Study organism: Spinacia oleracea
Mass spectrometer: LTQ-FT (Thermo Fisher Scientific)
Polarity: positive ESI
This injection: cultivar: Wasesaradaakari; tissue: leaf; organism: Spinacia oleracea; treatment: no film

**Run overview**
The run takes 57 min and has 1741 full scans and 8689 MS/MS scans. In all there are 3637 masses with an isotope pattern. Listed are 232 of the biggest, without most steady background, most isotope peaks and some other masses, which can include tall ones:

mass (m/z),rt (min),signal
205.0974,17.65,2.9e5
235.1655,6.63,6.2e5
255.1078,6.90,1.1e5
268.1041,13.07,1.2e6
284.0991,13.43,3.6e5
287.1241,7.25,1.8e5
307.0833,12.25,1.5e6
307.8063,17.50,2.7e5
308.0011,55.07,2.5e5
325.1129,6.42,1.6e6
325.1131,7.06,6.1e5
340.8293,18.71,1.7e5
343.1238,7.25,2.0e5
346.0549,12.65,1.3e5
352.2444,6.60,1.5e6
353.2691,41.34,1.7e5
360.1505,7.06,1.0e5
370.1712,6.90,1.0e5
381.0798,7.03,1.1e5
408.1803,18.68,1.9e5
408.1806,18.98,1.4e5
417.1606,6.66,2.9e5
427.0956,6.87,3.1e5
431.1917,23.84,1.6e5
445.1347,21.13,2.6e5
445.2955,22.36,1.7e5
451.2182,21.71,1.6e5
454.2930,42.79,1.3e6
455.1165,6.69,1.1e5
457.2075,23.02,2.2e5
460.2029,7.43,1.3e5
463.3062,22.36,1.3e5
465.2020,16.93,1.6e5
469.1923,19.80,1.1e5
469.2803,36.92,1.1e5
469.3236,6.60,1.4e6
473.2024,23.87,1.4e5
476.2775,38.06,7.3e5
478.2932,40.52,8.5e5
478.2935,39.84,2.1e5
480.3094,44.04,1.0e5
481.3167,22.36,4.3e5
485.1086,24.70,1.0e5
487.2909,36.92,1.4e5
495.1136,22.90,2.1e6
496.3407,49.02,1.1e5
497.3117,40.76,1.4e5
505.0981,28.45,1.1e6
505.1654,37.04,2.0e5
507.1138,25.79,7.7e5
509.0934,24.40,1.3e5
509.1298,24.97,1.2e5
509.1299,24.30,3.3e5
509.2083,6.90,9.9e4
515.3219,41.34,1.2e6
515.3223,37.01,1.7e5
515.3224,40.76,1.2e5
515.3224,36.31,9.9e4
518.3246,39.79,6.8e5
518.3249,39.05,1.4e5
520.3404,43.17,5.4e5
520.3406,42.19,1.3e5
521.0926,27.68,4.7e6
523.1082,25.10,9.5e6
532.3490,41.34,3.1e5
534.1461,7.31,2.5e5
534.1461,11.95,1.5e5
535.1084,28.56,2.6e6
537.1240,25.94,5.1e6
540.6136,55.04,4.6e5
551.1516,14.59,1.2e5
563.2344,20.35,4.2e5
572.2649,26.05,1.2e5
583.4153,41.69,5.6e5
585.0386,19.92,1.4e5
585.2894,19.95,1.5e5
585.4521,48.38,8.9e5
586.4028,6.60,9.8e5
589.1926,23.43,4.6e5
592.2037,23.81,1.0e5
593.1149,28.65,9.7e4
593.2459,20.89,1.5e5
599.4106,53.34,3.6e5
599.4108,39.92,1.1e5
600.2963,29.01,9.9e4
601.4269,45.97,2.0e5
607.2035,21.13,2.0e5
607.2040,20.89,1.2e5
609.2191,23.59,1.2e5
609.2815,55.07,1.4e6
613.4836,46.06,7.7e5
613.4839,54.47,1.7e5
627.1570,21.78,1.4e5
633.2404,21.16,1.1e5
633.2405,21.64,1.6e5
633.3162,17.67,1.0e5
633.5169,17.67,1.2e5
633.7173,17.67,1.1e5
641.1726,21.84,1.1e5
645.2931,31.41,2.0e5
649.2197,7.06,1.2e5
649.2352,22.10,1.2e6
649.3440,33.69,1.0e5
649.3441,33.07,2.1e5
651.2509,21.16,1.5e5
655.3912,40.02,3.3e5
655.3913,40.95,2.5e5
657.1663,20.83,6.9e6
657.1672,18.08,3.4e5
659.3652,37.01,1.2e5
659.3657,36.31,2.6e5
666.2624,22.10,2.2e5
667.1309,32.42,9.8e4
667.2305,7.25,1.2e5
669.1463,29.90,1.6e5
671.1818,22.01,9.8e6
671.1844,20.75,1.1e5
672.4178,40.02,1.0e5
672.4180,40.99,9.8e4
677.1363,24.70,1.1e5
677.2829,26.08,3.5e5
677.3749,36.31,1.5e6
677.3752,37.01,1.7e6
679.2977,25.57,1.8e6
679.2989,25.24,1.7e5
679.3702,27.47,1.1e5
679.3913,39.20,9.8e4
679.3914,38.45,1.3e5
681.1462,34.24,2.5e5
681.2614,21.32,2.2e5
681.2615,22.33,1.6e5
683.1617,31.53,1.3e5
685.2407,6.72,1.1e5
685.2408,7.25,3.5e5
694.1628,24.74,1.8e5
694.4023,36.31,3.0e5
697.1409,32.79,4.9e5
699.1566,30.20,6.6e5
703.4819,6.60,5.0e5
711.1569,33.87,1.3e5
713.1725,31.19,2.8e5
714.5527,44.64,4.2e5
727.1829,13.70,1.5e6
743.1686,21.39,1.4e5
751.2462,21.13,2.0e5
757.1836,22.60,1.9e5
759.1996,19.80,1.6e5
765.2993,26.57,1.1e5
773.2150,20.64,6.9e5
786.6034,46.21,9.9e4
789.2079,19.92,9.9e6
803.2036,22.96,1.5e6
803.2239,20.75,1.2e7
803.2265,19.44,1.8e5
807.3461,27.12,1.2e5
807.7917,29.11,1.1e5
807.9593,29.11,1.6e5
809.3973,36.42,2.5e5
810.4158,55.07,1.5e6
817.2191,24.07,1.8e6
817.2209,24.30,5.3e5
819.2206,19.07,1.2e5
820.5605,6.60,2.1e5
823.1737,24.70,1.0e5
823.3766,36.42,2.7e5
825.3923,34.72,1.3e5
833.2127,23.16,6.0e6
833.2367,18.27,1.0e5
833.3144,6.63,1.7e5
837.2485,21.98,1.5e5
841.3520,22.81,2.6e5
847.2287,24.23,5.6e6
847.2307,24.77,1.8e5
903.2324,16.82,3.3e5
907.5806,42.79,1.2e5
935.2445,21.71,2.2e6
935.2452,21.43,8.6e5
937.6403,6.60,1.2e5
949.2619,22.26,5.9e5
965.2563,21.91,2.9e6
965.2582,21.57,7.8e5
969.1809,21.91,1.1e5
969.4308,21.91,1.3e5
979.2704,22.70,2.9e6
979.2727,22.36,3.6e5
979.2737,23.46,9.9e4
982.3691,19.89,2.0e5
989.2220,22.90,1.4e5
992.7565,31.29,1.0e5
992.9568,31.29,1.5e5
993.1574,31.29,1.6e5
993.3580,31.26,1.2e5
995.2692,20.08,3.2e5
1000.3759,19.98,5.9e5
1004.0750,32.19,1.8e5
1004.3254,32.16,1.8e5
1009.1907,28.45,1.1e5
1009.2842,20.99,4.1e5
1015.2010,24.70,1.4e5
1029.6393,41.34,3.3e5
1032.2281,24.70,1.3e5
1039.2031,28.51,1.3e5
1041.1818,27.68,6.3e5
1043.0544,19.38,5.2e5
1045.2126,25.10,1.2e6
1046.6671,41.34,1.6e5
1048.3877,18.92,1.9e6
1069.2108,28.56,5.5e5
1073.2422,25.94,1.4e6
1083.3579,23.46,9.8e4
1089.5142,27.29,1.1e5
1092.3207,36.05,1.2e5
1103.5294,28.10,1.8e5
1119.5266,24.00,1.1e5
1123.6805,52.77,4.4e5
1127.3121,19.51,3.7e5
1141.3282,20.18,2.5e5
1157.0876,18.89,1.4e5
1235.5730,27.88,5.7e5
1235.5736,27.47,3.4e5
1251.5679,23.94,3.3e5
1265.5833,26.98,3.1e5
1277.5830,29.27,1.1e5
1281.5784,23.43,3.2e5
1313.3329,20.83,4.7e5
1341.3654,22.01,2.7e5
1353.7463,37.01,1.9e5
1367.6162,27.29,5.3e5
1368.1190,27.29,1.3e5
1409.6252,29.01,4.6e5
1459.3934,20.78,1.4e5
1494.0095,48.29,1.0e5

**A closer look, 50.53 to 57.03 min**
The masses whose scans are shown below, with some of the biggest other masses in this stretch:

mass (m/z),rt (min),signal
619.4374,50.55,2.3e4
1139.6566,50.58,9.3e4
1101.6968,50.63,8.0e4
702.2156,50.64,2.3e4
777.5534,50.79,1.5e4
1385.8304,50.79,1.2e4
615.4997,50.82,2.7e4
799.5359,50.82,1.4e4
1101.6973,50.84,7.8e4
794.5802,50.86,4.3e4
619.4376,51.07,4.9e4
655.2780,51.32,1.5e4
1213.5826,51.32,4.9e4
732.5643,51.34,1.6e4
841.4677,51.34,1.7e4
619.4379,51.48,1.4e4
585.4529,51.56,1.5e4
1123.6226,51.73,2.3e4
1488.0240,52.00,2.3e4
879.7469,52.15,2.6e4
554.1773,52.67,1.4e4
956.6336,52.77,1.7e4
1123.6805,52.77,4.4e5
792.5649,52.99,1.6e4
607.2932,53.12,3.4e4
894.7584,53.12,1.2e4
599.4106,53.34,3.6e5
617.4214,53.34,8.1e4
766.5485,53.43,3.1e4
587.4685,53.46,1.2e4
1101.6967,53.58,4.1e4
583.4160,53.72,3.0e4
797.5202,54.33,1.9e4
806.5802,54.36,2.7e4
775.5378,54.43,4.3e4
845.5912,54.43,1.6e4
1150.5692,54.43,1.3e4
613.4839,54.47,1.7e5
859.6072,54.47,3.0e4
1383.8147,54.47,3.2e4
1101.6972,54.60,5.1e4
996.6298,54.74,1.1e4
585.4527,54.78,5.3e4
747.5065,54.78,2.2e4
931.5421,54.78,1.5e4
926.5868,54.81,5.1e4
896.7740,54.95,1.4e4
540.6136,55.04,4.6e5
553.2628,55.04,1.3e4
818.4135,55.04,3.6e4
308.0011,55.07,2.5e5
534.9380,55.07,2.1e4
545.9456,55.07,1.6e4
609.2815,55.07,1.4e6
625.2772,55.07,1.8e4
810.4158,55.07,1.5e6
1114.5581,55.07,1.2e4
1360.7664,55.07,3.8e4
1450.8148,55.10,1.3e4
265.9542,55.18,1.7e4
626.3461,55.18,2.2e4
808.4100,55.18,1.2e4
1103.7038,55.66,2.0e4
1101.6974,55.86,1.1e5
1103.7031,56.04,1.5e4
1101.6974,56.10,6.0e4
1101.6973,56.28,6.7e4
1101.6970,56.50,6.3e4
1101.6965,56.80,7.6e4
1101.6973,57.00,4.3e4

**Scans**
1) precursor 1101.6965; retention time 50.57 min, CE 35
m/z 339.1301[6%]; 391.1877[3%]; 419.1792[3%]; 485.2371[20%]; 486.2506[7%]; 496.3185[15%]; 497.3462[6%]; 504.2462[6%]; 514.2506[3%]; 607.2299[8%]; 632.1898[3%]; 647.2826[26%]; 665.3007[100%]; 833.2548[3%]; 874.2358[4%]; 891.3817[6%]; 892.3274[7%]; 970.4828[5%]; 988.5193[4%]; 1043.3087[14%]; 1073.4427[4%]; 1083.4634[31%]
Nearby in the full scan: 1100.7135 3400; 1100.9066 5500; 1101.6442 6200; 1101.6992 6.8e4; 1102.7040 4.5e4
[M+H]+ of C60H92N8O11; a weak lead is Aureobasidin A, CCC(C)C1NC(=O)C2CCCN2C(=O)C(Cc2ccccc2)N(C)C(=O)C(Cc2ccccc2)NC(=O)C(C(C)C)N(C)C(=O)C(C(C)CC)OC(=O)C(C(C)(C)O)N(C)C(=O)C(CC(C)C)NC(=O)C(C(C)C)N(C)C1=O or something close to it. A better scan would help confirm this. Confidence 0.52.

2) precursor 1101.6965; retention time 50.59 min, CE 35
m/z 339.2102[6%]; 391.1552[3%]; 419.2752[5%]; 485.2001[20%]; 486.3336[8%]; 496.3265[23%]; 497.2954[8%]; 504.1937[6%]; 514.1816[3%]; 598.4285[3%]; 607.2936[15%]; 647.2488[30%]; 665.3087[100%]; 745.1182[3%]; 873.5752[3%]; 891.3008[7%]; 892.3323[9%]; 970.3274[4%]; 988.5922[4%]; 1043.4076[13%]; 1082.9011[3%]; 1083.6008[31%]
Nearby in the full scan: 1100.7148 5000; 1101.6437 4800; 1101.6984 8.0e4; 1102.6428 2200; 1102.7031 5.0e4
[M+H]+ of C60H92N8O11; a weak lead is Aureobasidin A, CCC(C)C1NC(=O)C2CCCN2C(=O)C(Cc2ccccc2)N(C)C(=O)C(Cc2ccccc2)NC(=O)C(C(C)C)N(C)C(=O)C(C(C)CC)OC(=O)C(C(C)(C)O)N(C)C(=O)C(CC(C)C)NC(=O)C(C(C)C)N(C)C1=O or something close to it. A better scan would help confirm this. Confidence 0.52.

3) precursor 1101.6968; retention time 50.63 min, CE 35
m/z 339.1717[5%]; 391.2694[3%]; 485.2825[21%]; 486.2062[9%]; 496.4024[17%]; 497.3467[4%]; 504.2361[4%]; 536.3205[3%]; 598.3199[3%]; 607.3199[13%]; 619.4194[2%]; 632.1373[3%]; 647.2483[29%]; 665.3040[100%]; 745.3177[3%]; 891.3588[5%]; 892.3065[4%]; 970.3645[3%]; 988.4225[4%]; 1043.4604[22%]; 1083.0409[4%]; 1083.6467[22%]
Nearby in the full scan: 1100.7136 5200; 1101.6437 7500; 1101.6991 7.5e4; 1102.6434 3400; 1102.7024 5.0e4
Best ion formula, uncertain: C60H93N8O11+. Confidence 0.52.

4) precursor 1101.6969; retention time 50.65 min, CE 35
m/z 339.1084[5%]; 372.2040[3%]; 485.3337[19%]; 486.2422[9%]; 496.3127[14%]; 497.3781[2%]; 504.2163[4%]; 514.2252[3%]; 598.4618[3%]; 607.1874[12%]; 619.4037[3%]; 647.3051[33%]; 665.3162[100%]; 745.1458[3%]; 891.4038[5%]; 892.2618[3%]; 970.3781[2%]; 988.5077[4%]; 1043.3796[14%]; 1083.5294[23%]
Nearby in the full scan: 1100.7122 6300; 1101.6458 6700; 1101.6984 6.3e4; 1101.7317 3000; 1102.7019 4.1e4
[M+H]+ of C60H92N8O11; a weak lead is Aureobasidin A, CCC(C)C1NC(=O)C2CCCN2C(=O)C(Cc2ccccc2)N(C)C(=O)C(Cc2ccccc2)NC(=O)C(C(C)C)N(C)C(=O)C(C(C)CC)OC(=O)C(C(C)(C)O)N(C)C(=O)C(CC(C)C)NC(=O)C(C(C)C)N(C)C1=O or something close to it. A better scan would help confirm this. Confidence 0.52.

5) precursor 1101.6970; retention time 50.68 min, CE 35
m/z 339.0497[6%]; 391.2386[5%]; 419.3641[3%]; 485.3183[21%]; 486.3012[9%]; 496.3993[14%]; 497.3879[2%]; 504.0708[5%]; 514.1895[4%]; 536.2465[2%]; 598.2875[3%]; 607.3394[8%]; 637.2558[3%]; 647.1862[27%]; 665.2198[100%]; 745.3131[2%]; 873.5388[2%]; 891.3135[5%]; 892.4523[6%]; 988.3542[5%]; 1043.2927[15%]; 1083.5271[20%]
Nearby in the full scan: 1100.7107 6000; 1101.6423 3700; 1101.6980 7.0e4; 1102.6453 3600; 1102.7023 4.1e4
[M+H]+ of C60H92N8O11; a weak lead is Aureobasidin A, CCC(C)C1NC(=O)C2CCCN2C(=O)C(Cc2ccccc2)N(C)C(=O)C(Cc2ccccc2)NC(=O)C(C(C)C)N(C)C(=O)C(C(C)CC)OC(=O)C(C(C)(C)O)N(C)C(=O)C(CC(C)C)NC(=O)C(C(C)C)N(C)C1=O or something close to it. Confidence 0.56.
Annotated peaks: 665.2198 C31H33N6O11+

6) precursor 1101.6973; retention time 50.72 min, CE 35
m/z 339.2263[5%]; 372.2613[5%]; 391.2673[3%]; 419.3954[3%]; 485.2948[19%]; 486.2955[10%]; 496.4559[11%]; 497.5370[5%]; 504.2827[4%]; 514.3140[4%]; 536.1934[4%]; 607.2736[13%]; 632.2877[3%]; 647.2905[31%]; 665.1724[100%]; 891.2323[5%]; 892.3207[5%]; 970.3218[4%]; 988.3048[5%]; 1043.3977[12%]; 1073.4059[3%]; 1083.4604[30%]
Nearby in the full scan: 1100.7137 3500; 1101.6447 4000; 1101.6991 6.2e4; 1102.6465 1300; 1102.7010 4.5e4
Best ion formula, uncertain: C60H93N8O11+. Much of the strong signal is not assigned to this ion.

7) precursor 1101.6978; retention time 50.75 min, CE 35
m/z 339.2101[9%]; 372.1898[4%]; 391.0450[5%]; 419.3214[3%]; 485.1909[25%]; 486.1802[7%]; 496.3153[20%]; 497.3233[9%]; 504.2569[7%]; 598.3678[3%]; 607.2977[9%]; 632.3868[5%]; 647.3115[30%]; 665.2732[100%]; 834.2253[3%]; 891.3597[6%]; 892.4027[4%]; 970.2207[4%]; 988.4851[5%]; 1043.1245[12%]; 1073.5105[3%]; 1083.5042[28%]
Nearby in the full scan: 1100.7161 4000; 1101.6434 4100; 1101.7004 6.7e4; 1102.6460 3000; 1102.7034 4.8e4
[M+H]+ of C60H92N8O11; a weak lead is Aureobasidin A, CCC(C)C1NC(=O)C2CCCN2C(=O)C(Cc2ccccc2)N(C)C(=O)C(Cc2ccccc2)NC(=O)C(C(C)C)N(C)C(=O)C(C(C)CC)OC(=O)C(C(C)(C)O)N(C)C(=O)C(CC(C)C)NC(=O)C(C(C)C)N(C)C1=O or something close to it. A better scan would help confirm this. Confidence 0.52.

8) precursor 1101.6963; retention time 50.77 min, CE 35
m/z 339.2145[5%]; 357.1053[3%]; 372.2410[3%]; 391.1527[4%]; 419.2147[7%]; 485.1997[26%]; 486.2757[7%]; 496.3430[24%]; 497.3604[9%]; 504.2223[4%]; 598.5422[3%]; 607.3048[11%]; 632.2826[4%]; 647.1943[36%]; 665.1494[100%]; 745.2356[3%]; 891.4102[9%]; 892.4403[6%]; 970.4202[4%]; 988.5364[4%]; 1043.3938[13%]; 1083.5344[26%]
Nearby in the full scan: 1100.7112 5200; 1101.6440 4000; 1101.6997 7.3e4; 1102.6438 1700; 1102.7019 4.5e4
Best ion formula, uncertain: C60H93N8O11+. A better scan would help confirm this. Much of the strong signal is not assigned to this ion.

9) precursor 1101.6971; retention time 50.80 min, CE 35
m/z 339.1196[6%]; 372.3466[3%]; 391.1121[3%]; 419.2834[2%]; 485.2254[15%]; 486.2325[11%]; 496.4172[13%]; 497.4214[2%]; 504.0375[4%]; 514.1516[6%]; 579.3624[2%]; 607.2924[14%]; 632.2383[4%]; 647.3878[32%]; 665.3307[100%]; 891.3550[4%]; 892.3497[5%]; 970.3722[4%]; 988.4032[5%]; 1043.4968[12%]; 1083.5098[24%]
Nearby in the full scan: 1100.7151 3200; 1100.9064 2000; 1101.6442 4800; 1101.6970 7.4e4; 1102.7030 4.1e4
[M+H]+ of C60H92N8O11; a weak lead is Aureobasidin A, CCC(C)C1NC(=O)C2CCCN2C(=O)C(Cc2ccccc2)N(C)C(=O)C(Cc2ccccc2)NC(=O)C(C(C)C)N(C)C(=O)C(C(C)CC)OC(=O)C(C(C)(C)O)N(C)C(=O)C(CC(C)C)NC(=O)C(C(C)C)N(C)C1=O or something close to it. A better scan would help confirm this. Confidence 0.52.

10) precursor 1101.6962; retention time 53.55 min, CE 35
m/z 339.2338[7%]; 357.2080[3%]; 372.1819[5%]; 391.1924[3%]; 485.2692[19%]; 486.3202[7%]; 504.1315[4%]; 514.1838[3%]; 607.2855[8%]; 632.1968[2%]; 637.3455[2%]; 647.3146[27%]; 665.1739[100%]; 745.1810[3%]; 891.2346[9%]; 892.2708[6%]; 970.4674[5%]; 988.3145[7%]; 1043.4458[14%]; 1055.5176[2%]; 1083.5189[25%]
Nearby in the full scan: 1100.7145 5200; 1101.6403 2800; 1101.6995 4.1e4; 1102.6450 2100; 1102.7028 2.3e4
Best ion formula, uncertain: C60H93N8O11+. Much of the strong signal is not assigned to this ion.

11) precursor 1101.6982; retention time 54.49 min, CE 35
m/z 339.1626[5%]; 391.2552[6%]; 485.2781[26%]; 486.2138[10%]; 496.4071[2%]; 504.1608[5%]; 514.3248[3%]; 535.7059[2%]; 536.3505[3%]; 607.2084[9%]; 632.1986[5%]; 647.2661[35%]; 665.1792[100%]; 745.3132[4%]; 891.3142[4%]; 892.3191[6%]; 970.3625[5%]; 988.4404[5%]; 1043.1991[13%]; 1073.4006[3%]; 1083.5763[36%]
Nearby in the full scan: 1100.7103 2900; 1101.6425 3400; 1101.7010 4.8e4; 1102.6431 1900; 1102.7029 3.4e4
Best ion formula, uncertain: C60H93N8O11+. Much of the strong signal is not assigned to this ion.

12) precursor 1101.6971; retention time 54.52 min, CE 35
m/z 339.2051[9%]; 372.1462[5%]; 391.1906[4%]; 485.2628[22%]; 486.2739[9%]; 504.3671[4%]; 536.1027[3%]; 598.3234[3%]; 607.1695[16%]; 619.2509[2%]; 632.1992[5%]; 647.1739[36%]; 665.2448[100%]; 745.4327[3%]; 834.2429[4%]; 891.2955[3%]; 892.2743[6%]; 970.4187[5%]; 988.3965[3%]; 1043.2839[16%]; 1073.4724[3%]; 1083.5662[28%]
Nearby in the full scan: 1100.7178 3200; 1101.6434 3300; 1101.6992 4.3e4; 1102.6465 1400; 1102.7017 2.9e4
[M+H]+ of C60H92N8O11; a weak lead is Aureobasidin A, CCC(C)C1NC(=O)C2CCCN2C(=O)C(Cc2ccccc2)N(C)C(=O)C(Cc2ccccc2)NC(=O)C(C(C)C)N(C)C(=O)C(C(C)CC)OC(=O)C(C(C)(C)O)N(C)C(=O)C(CC(C)C)NC(=O)C(C(C)C)N(C)C1=O or something close to it. Confidence 0.56.
Annotated peaks: 665.2448 C33H37N4O11+; 632.1992 C31H30N5O10+; 607.1695 C29H27N4O11+

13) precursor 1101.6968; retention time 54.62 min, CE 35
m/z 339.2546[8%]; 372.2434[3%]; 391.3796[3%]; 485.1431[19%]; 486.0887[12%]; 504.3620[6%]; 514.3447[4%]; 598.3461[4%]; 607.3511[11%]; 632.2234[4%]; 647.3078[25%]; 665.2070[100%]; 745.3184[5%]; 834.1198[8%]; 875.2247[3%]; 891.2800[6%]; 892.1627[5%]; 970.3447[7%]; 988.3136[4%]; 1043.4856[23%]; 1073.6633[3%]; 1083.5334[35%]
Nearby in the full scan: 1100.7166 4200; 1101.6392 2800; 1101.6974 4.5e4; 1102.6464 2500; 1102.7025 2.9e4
[M+H]+ of C60H92N8O11; a weak lead is Aureobasidin A, CCC(C)C1NC(=O)C2CCCN2C(=O)C(Cc2ccccc2)N(C)C(=O)C(Cc2ccccc2)NC(=O)C(C(C)C)N(C)C(=O)C(C(C)CC)OC(=O)C(C(C)(C)O)N(C)C(=O)C(CC(C)C)NC(=O)C(C(C)C)N(C)C1=O or something close to it. Confidence 0.52.
Candidates for C60H92N8O11 [M+H]+, with the chance of each: Aureobasidin A, CCC(C)C1NC(=O)C2CCCN2C(=O)C(Cc2ccccc2)N(C)C(=O)C(Cc2ccccc2)NC(=O)C(C(C)C)N(C)C(=O)C(C(C)CC)OC(=O)C(C(C)(C)O)N(C)C(=O)C(CC(C)C)NC(=O)C(C(C)C)N(C)C1=O: 0.32; CCC(C)C1OC(=O)C(C(C)(C)O)N(C)C(=O)C(CC(C)C)NC(=O)C(C(C)C)N(C)C(=O)C(CC(C)C)NC(=O)C2CCCN2C(=O)C(Cc2ccccc2)N(C)C(=O)C(Cc2ccccc2)NC(=O)C(C(C)C)N(C)C1=O: 0.04; other: 0.64
Annotated peaks: 745.3184 C38H45N6O10+; 632.2234 C33H34N3O10+

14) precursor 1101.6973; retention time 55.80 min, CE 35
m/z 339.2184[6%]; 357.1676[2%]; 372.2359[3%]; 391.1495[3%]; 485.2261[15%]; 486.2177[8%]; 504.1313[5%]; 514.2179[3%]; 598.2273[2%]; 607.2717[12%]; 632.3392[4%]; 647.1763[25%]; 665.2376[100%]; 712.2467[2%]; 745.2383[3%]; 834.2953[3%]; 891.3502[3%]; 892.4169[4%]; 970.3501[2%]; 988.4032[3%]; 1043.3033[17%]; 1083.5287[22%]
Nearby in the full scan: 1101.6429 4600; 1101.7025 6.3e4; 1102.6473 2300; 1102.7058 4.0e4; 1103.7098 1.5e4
[M+H]+ of C60H92N8O11; a weak lead is Aureobasidin A, CCC(C)C1NC(=O)C2CCCN2C(=O)C(Cc2ccccc2)N(C)C(=O)C(Cc2ccccc2)NC(=O)C(C(C)C)N(C)C(=O)C(C(C)CC)OC(=O)C(C(C)(C)O)N(C)C(=O)C(CC(C)C)NC(=O)C(C(C)C)N(C)C1=O or something close to it. A better scan would help confirm this. Confidence 0.52.
Annotated peaks: 665.2376 C30H33N8O10+

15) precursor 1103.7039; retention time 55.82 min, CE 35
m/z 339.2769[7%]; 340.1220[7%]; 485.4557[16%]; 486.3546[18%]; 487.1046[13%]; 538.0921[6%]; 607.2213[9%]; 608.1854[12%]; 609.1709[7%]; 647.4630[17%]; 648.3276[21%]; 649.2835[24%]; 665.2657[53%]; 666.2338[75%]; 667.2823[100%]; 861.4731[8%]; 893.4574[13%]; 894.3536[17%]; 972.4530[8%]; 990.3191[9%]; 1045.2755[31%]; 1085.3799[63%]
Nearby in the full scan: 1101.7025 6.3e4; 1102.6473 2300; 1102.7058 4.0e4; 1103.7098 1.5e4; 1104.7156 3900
[M+H]+ of C60H92N8O11; a weak lead is Aureobasidin A, CCC(C)C1NC(=O)C2CCCN2C(=O)C(Cc2ccccc2)N(C)C(=O)C(Cc2ccccc2)NC(=O)C(C(C)C)N(C)C(=O)C(C(C)CC)OC(=O)C(C(C)(C)O)N(C)C(=O)C(CC(C)C)NC(=O)C(C(C)C)N(C)C1=O or something close to it. What was isolated is the M+2 isotope of that ion. Confidence 0.62.

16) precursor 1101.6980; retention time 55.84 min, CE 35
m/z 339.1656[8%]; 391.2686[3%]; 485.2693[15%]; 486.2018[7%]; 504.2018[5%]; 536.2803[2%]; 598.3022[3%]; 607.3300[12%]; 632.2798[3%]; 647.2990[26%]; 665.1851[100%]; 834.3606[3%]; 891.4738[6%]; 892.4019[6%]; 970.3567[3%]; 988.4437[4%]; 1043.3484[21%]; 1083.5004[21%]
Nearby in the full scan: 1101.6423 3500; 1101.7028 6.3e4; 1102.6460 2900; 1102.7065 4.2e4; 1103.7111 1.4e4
Best ion formula, uncertain: C60H93N8O11+. A better scan would help confirm this. Much of the strong signal is not assigned to this ion.

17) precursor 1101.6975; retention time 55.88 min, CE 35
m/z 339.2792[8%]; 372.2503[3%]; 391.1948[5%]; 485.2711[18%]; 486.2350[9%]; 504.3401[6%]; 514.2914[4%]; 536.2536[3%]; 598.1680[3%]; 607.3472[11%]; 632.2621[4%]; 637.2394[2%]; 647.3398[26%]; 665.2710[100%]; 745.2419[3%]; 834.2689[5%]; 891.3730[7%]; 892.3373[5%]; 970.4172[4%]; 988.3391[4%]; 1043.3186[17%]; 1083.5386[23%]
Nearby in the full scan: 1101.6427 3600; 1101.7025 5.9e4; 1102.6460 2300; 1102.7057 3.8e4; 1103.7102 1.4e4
[M+H]+ of C60H92N8O11; a weak lead is Aureobasidin A, CCC(C)C1NC(=O)C2CCCN2C(=O)C(Cc2ccccc2)N(C)C(=O)C(Cc2ccccc2)NC(=O)C(C(C)C)N(C)C(=O)C(C(C)CC)OC(=O)C(C(C)(C)O)N(C)C(=O)C(CC(C)C)NC(=O)C(C(C)C)N(C)C1=O or something close to it. A better scan would help confirm this. Confidence 0.52.
Annotated peaks: 339.2792 C23H35N2+

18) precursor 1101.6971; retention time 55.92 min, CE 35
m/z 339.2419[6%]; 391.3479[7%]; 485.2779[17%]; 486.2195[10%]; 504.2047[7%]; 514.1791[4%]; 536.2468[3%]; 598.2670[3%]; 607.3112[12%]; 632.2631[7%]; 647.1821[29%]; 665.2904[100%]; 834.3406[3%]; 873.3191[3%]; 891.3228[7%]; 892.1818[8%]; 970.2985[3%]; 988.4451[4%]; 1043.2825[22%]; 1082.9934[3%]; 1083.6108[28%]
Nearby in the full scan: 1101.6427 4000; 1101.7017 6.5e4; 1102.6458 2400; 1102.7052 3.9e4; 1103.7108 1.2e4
[M+H]+ of C60H92N8O11; a weak lead is Aureobasidin A, CCC(C)C1NC(=O)C2CCCN2C(=O)C(Cc2ccccc2)N(C)C(=O)C(Cc2ccccc2)NC(=O)C(C(C)C)N(C)C(=O)C(C(C)CC)OC(=O)C(C(C)(C)O)N(C)C(=O)C(CC(C)C)NC(=O)C(C(C)C)N(C)C1=O or something close to it. A better scan would help confirm this. Confidence 0.52.
Annotated peaks: 391.3479 C17H43N8O2+

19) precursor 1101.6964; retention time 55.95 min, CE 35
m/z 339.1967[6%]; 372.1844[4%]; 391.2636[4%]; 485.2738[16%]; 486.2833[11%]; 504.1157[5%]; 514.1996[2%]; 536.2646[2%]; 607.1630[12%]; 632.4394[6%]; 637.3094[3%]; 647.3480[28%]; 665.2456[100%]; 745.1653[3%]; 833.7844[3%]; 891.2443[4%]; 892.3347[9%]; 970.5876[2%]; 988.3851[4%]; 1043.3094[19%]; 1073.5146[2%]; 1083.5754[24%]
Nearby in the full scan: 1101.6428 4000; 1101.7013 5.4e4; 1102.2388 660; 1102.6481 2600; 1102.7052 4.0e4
[M+H]+ of C60H92N8O11; a weak lead is Aureobasidin A, CCC(C)C1NC(=O)C2CCCN2C(=O)C(Cc2ccccc2)N(C)C(=O)C(Cc2ccccc2)NC(=O)C(C(C)C)N(C)C(=O)C(C(C)CC)OC(=O)C(C(C)(C)O)N(C)C(=O)C(CC(C)C)NC(=O)C(C(C)C)N(C)C1=O or something close to it. Confidence 0.56.
Annotated peaks: 665.2456 C33H37N4O11+; 607.1630 C29H27N4O11+

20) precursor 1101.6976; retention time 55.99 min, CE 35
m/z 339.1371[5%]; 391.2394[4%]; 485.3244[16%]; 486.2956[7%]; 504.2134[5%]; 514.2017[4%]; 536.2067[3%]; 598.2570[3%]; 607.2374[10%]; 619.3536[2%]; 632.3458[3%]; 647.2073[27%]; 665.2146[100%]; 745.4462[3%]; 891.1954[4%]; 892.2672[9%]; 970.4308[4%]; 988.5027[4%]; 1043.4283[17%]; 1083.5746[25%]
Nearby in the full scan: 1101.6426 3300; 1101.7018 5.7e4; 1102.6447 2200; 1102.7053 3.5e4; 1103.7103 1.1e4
[M+H]+ of C60H92N8O11; a weak lead is Aureobasidin A, CCC(C)C1NC(=O)C2CCCN2C(=O)C(Cc2ccccc2)N(C)C(=O)C(Cc2ccccc2)NC(=O)C(C(C)C)N(C)C(=O)C(C(C)CC)OC(=O)C(C(C)(C)O)N(C)C(=O)C(CC(C)C)NC(=O)C(C(C)C)N(C)C1=O or something close to it. A better scan would help confirm this. Confidence 0.52.
Annotated peaks: 665.2146 C31H33N6O11+; 647.2073 C31H31N6O10+

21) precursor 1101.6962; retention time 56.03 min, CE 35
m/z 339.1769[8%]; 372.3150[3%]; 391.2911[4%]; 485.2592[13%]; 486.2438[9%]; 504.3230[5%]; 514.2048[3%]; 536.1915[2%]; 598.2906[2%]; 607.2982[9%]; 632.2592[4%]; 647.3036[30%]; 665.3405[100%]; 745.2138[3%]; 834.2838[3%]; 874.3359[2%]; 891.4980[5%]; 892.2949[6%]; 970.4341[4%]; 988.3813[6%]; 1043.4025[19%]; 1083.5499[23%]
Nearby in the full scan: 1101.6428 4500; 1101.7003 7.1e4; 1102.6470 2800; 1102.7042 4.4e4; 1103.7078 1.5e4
[M+H]+ of C60H92N8O11; a weak lead is Aureobasidin A, CCC(C)C1NC(=O)C2CCCN2C(=O)C(Cc2ccccc2)N(C)C(=O)C(Cc2ccccc2)NC(=O)C(C(C)C)N(C)C(=O)C(C(C)CC)OC(=O)C(C(C)(C)O)N(C)C(=O)C(CC(C)C)NC(=O)C(C(C)C)N(C)C1=O or something close to it. A better scan would help confirm this. Confidence 0.52.
Annotated peaks: 891.4980 C46H67N8O10+

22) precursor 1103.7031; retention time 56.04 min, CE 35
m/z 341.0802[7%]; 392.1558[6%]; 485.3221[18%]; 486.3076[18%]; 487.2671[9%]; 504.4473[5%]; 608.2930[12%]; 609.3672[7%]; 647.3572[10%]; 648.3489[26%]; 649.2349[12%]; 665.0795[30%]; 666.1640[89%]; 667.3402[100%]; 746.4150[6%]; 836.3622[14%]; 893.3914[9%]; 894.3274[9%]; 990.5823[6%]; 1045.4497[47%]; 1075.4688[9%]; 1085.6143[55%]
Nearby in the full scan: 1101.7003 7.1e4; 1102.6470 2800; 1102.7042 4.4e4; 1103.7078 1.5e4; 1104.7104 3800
Best ion formula, uncertain: C60H93N8O11+. What was isolated is the M+2 isotope of that ion.

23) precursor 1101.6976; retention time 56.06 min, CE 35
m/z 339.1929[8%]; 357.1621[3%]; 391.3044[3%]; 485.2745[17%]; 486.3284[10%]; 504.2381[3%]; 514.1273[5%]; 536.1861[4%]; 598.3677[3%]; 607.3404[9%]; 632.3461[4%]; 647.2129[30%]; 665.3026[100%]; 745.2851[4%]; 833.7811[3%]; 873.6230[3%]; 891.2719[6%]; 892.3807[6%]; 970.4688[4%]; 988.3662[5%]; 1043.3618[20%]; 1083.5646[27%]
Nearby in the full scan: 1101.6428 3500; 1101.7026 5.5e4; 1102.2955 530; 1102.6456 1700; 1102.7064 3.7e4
[M+H]+ of C60H92N8O11; a weak lead is Aureobasidin A, CCC(C)C1NC(=O)C2CCCN2C(=O)C(Cc2ccccc2)N(C)C(=O)C(Cc2ccccc2)NC(=O)C(C(C)C)N(C)C(=O)C(C(C)CC)OC(=O)C(C(C)(C)O)N(C)C(=O)C(CC(C)C)NC(=O)C(C(C)C)N(C)C1=O or something close to it. A better scan would help confirm this. Confidence 0.52.
Annotated peaks: 647.2129 C31H31N6O10+

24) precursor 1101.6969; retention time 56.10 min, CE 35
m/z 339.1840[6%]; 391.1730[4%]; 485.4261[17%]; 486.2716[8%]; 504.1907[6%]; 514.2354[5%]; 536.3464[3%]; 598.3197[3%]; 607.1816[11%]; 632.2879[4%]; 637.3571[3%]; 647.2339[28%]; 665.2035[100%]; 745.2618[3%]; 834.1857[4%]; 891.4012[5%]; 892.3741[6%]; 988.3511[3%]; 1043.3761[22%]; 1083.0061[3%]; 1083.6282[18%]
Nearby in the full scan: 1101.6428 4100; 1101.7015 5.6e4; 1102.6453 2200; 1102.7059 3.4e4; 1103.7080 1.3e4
[M+H]+ of C60H92N8O11; a weak lead is Aureobasidin A, CCC(C)C1NC(=O)C2CCCN2C(=O)C(Cc2ccccc2)N(C)C(=O)C(Cc2ccccc2)NC(=O)C(C(C)C)N(C)C(=O)C(C(C)CC)OC(=O)C(C(C)(C)O)N(C)C(=O)C(CC(C)C)NC(=O)C(C(C)C)N(C)C1=O or something close to it. A better scan would help confirm this. Confidence 0.52.
Annotated peaks: 647.2339 C33H35N4O10+; 607.1816 C28H27N6O10+

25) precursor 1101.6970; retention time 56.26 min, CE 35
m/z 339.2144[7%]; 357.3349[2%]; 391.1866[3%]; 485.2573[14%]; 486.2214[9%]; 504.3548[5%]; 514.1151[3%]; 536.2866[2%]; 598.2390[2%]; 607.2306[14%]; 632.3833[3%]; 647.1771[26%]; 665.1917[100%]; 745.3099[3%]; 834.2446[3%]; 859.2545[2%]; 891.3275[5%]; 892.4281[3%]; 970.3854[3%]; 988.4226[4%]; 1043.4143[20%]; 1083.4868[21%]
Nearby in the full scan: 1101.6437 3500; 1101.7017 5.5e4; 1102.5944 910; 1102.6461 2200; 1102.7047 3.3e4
[M+H]+ of C60H92N8O11; a weak lead is Aureobasidin A, CCC(C)C1NC(=O)C2CCCN2C(=O)C(Cc2ccccc2)N(C)C(=O)C(Cc2ccccc2)NC(=O)C(C(C)C)N(C)C(=O)C(C(C)CC)OC(=O)C(C(C)(C)O)N(C)C(=O)C(CC(C)C)NC(=O)C(C(C)C)N(C)C1=O or something close to it. Confidence 0.56.
Annotated peaks: 665.1917 C29H29N8O11+

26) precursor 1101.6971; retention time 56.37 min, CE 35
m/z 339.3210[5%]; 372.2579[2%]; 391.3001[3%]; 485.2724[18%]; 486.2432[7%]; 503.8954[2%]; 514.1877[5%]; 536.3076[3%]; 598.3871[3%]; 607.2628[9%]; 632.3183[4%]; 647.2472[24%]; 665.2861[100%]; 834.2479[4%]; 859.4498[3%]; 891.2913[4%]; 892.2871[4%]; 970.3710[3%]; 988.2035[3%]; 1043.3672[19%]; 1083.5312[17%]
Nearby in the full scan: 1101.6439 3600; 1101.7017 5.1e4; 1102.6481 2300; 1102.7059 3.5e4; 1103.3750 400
[M+H]+ of C60H92N8O11; a weak lead is Aureobasidin A, CCC(C)C1NC(=O)C2CCCN2C(=O)C(Cc2ccccc2)N(C)C(=O)C(Cc2ccccc2)NC(=O)C(C(C)C)N(C)C(=O)C(C(C)CC)OC(=O)C(C(C)(C)O)N(C)C(=O)C(CC(C)C)NC(=O)C(C(C)C)N(C)C1=O or something close to it. Confidence 0.56.
Annotated peaks: 339.3210 C18H39N6+

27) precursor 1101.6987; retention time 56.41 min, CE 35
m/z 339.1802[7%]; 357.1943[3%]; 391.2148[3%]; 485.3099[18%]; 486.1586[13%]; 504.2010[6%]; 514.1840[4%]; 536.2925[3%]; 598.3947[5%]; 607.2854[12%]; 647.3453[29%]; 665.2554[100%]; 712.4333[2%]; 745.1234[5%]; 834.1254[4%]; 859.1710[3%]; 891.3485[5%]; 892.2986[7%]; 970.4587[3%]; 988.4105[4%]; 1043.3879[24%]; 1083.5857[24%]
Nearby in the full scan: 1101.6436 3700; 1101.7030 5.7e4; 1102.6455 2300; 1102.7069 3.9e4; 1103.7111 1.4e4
[M+H]+ of C60H92N8O11; a weak lead is Aureobasidin A, CCC(C)C1NC(=O)C2CCCN2C(=O)C(Cc2ccccc2)N(C)C(=O)C(Cc2ccccc2)NC(=O)C(C(C)C)N(C)C(=O)C(C(C)CC)OC(=O)C(C(C)(C)O)N(C)C(=O)C(CC(C)C)NC(=O)C(C(C)C)N(C)C1=O or something close to it. Confidence 0.56.
Annotated peaks: 665.2554 C32H37N6O10+

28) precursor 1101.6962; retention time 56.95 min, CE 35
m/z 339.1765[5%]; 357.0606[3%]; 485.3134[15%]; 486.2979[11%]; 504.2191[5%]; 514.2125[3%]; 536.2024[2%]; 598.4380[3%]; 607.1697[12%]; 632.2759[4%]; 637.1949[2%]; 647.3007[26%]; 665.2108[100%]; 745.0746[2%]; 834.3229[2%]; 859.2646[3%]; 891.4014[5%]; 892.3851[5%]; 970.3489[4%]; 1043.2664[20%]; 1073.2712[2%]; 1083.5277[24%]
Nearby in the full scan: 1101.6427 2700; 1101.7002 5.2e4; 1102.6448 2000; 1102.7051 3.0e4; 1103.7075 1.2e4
[M+H]+ of C60H92N8O11; a weak lead is Aureobasidin A, CCC(C)C1NC(=O)C2CCCN2C(=O)C(Cc2ccccc2)N(C)C(=O)C(Cc2ccccc2)NC(=O)C(C(C)C)N(C)C(=O)C(C(C)CC)OC(=O)C(C(C)(C)O)N(C)C(=O)C(CC(C)C)NC(=O)C(C(C)C)N(C)C1=O or something close to it. Confidence 0.56.
Annotated peaks: 607.1697 C29H27N4O11+

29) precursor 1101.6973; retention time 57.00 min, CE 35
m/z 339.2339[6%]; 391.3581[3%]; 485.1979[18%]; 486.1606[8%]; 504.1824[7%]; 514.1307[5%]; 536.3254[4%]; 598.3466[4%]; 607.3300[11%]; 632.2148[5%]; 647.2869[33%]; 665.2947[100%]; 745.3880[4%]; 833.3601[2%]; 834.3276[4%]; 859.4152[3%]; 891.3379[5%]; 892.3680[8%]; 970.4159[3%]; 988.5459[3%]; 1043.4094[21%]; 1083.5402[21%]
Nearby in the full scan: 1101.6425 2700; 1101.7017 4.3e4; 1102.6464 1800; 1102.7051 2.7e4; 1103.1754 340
[M+H]+ of C60H92N8O11; a weak lead is Aureobasidin A, CCC(C)C1NC(=O)C2CCCN2C(=O)C(Cc2ccccc2)N(C)C(=O)C(Cc2ccccc2)NC(=O)C(C(C)C)N(C)C(=O)C(C(C)CC)OC(=O)C(C(C)(C)O)N(C)C(=O)C(CC(C)C)NC(=O)C(C(C)C)N(C)C1=O or something close to it. Confidence 0.56.

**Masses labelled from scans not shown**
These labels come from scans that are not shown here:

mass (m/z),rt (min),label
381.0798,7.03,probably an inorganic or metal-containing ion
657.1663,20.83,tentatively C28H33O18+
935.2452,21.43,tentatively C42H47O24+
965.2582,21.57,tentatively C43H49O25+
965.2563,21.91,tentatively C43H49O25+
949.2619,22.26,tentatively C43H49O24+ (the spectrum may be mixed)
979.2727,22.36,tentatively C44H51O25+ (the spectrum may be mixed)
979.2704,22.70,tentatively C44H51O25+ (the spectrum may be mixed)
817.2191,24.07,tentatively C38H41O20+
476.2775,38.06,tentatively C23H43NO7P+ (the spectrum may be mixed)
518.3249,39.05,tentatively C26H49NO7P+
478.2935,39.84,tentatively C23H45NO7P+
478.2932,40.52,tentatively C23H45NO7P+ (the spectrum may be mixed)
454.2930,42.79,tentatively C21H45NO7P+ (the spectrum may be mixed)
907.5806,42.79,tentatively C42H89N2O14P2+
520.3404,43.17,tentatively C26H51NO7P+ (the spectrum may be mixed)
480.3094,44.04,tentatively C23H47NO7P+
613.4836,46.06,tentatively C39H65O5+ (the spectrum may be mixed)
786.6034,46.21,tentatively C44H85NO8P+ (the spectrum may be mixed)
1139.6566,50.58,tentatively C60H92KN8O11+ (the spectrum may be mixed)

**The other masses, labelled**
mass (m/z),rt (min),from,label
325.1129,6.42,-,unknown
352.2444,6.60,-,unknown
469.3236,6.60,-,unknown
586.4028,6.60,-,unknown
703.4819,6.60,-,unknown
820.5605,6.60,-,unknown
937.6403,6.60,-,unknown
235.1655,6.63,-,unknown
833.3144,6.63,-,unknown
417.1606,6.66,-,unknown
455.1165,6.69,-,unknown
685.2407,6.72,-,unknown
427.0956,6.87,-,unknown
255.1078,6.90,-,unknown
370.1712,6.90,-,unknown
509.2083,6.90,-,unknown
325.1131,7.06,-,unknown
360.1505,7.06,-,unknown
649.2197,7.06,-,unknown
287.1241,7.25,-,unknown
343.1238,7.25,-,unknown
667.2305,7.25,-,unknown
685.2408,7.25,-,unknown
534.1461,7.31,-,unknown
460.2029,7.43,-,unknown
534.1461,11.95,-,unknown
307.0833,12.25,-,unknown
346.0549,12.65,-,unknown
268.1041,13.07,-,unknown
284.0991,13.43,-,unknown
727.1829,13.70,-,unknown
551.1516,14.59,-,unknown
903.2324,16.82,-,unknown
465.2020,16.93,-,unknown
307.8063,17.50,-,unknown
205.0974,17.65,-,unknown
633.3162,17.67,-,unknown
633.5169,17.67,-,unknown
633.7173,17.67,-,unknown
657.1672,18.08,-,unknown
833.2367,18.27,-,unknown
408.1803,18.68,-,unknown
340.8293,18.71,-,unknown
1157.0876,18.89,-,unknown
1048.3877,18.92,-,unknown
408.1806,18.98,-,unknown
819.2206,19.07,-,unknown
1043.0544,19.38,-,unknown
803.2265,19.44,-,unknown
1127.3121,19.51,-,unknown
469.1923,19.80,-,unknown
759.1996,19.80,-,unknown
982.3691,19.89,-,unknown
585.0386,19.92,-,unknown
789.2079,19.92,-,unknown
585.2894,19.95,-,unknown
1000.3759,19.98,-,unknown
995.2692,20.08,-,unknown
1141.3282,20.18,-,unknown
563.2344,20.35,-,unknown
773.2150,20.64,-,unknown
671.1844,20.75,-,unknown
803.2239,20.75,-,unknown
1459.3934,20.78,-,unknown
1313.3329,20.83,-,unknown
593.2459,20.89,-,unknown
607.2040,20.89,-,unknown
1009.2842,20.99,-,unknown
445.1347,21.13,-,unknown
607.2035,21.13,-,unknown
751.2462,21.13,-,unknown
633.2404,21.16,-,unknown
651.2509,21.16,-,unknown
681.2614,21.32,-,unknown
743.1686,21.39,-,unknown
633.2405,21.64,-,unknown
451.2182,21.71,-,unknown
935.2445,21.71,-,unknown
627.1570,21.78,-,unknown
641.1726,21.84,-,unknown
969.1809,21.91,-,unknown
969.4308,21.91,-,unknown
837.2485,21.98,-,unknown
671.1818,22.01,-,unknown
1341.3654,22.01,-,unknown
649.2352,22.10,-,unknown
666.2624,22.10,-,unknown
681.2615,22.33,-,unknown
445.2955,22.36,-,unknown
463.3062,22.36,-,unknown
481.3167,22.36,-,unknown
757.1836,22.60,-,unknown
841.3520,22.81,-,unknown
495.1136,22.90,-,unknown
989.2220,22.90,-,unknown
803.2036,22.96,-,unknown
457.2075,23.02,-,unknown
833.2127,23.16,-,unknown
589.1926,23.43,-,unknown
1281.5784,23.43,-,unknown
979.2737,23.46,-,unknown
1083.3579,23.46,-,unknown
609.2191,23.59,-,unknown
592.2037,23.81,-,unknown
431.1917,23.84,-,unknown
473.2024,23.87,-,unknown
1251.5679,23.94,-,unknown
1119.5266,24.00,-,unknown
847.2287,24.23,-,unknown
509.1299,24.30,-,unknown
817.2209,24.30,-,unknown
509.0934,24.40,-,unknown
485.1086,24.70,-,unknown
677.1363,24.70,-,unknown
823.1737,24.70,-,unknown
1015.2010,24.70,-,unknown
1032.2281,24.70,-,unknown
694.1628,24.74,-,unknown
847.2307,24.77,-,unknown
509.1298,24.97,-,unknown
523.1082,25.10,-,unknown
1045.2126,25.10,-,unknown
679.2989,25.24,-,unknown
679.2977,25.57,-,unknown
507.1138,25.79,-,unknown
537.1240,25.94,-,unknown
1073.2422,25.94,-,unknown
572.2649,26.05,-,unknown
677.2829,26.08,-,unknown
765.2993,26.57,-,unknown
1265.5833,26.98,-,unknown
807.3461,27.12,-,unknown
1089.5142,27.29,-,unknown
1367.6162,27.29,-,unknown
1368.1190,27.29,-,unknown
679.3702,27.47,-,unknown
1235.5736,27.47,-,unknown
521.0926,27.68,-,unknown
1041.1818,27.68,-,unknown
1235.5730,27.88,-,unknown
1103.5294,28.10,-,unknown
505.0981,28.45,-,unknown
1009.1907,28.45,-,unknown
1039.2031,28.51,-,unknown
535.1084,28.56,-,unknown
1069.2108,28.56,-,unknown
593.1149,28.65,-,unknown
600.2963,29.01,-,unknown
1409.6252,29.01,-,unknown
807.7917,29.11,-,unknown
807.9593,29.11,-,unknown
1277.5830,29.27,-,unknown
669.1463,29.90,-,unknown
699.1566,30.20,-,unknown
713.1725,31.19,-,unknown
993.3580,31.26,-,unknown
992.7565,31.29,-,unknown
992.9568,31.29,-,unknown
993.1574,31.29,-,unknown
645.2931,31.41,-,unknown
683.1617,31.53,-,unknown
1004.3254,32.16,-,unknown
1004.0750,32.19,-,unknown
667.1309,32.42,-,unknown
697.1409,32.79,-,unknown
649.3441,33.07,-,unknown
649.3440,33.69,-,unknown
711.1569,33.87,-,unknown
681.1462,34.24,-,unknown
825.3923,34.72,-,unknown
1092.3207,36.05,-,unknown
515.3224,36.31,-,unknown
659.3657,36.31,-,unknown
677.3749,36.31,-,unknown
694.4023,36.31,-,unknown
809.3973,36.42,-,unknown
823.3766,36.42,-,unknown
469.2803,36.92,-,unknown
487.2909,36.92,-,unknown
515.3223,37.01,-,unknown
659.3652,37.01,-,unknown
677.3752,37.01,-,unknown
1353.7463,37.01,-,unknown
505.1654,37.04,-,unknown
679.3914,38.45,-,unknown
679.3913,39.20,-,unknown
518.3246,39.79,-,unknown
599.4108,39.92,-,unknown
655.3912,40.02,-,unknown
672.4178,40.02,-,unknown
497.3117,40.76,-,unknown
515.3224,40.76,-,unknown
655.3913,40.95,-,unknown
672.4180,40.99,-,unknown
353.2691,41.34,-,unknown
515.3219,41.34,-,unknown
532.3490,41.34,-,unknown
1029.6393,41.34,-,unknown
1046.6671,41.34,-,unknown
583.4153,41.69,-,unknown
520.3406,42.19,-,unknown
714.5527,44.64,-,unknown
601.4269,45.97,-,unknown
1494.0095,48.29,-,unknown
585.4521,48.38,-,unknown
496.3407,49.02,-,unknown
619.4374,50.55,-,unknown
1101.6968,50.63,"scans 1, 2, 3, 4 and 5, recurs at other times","tentatively Aureobasidin A or an isomer, C60H92N8O11 [M+H]+ (perhaps background, or a peak's tail)"
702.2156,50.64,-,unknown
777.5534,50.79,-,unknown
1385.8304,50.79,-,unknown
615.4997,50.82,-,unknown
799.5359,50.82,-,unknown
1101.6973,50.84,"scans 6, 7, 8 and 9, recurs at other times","tentatively Aureobasidin A or an isomer, C60H92N8O11 [M+H]+ (perhaps background, or a peak's tail)"
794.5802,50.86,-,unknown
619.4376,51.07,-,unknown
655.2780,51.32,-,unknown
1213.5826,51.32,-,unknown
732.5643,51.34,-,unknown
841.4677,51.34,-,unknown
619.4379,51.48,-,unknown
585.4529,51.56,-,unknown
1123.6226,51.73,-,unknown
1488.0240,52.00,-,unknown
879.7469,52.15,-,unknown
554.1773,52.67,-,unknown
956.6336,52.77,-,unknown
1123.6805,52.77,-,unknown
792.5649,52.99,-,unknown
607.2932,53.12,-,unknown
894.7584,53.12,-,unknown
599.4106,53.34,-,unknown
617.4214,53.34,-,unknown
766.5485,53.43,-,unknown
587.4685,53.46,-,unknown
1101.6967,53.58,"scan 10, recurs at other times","tentatively C60H93N8O11+ (the spectrum may be mixed) (perhaps background, or a peak's tail)"
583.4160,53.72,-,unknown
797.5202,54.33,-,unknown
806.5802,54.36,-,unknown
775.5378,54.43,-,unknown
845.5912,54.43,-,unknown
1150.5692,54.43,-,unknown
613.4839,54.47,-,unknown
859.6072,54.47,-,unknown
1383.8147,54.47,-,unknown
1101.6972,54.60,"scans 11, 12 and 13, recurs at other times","tentatively Aureobasidin A or an isomer, C60H92N8O11 [M+H]+ (perhaps background, or a peak's tail)"
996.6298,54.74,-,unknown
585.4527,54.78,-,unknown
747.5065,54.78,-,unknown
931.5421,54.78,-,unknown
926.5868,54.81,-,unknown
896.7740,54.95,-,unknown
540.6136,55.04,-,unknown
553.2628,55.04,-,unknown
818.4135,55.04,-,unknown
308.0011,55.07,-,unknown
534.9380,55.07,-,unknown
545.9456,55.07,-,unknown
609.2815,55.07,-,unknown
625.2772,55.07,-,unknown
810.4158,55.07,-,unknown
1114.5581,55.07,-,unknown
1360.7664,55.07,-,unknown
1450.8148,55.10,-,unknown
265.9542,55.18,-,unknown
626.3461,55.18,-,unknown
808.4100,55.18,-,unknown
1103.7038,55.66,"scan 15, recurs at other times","perhaps an isotope peak of C60H93N8O11+ (perhaps background, or a peak's tail)"
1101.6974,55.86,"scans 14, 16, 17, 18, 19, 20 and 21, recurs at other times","tentatively Aureobasidin A or an isomer, C60H92N8O11 [M+H]+ (perhaps background, or a peak's tail)"
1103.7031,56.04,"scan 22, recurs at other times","perhaps an isotope peak of C60H93N8O11+ (perhaps background, or a peak's tail)"
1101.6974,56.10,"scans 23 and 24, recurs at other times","tentatively Aureobasidin A or an isomer, C60H92N8O11 [M+H]+ (perhaps background, or a peak's tail)"
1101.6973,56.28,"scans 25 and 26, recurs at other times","tentatively Aureobasidin A or an isomer, C60H92N8O11 [M+H]+ (perhaps background, or a peak's tail)"
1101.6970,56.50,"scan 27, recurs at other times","tentatively Aureobasidin A or an isomer, C60H92N8O11 [M+H]+ (perhaps background, or a peak's tail)"
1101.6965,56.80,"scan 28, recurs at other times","tentatively Aureobasidin A or an isomer, C60H92N8O11 [M+H]+ (perhaps background, or a peak's tail)"
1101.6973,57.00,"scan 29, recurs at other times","tentatively Aureobasidin A or an isomer, C60H92N8O11 [M+H]+ (perhaps background, or a peak's tail)"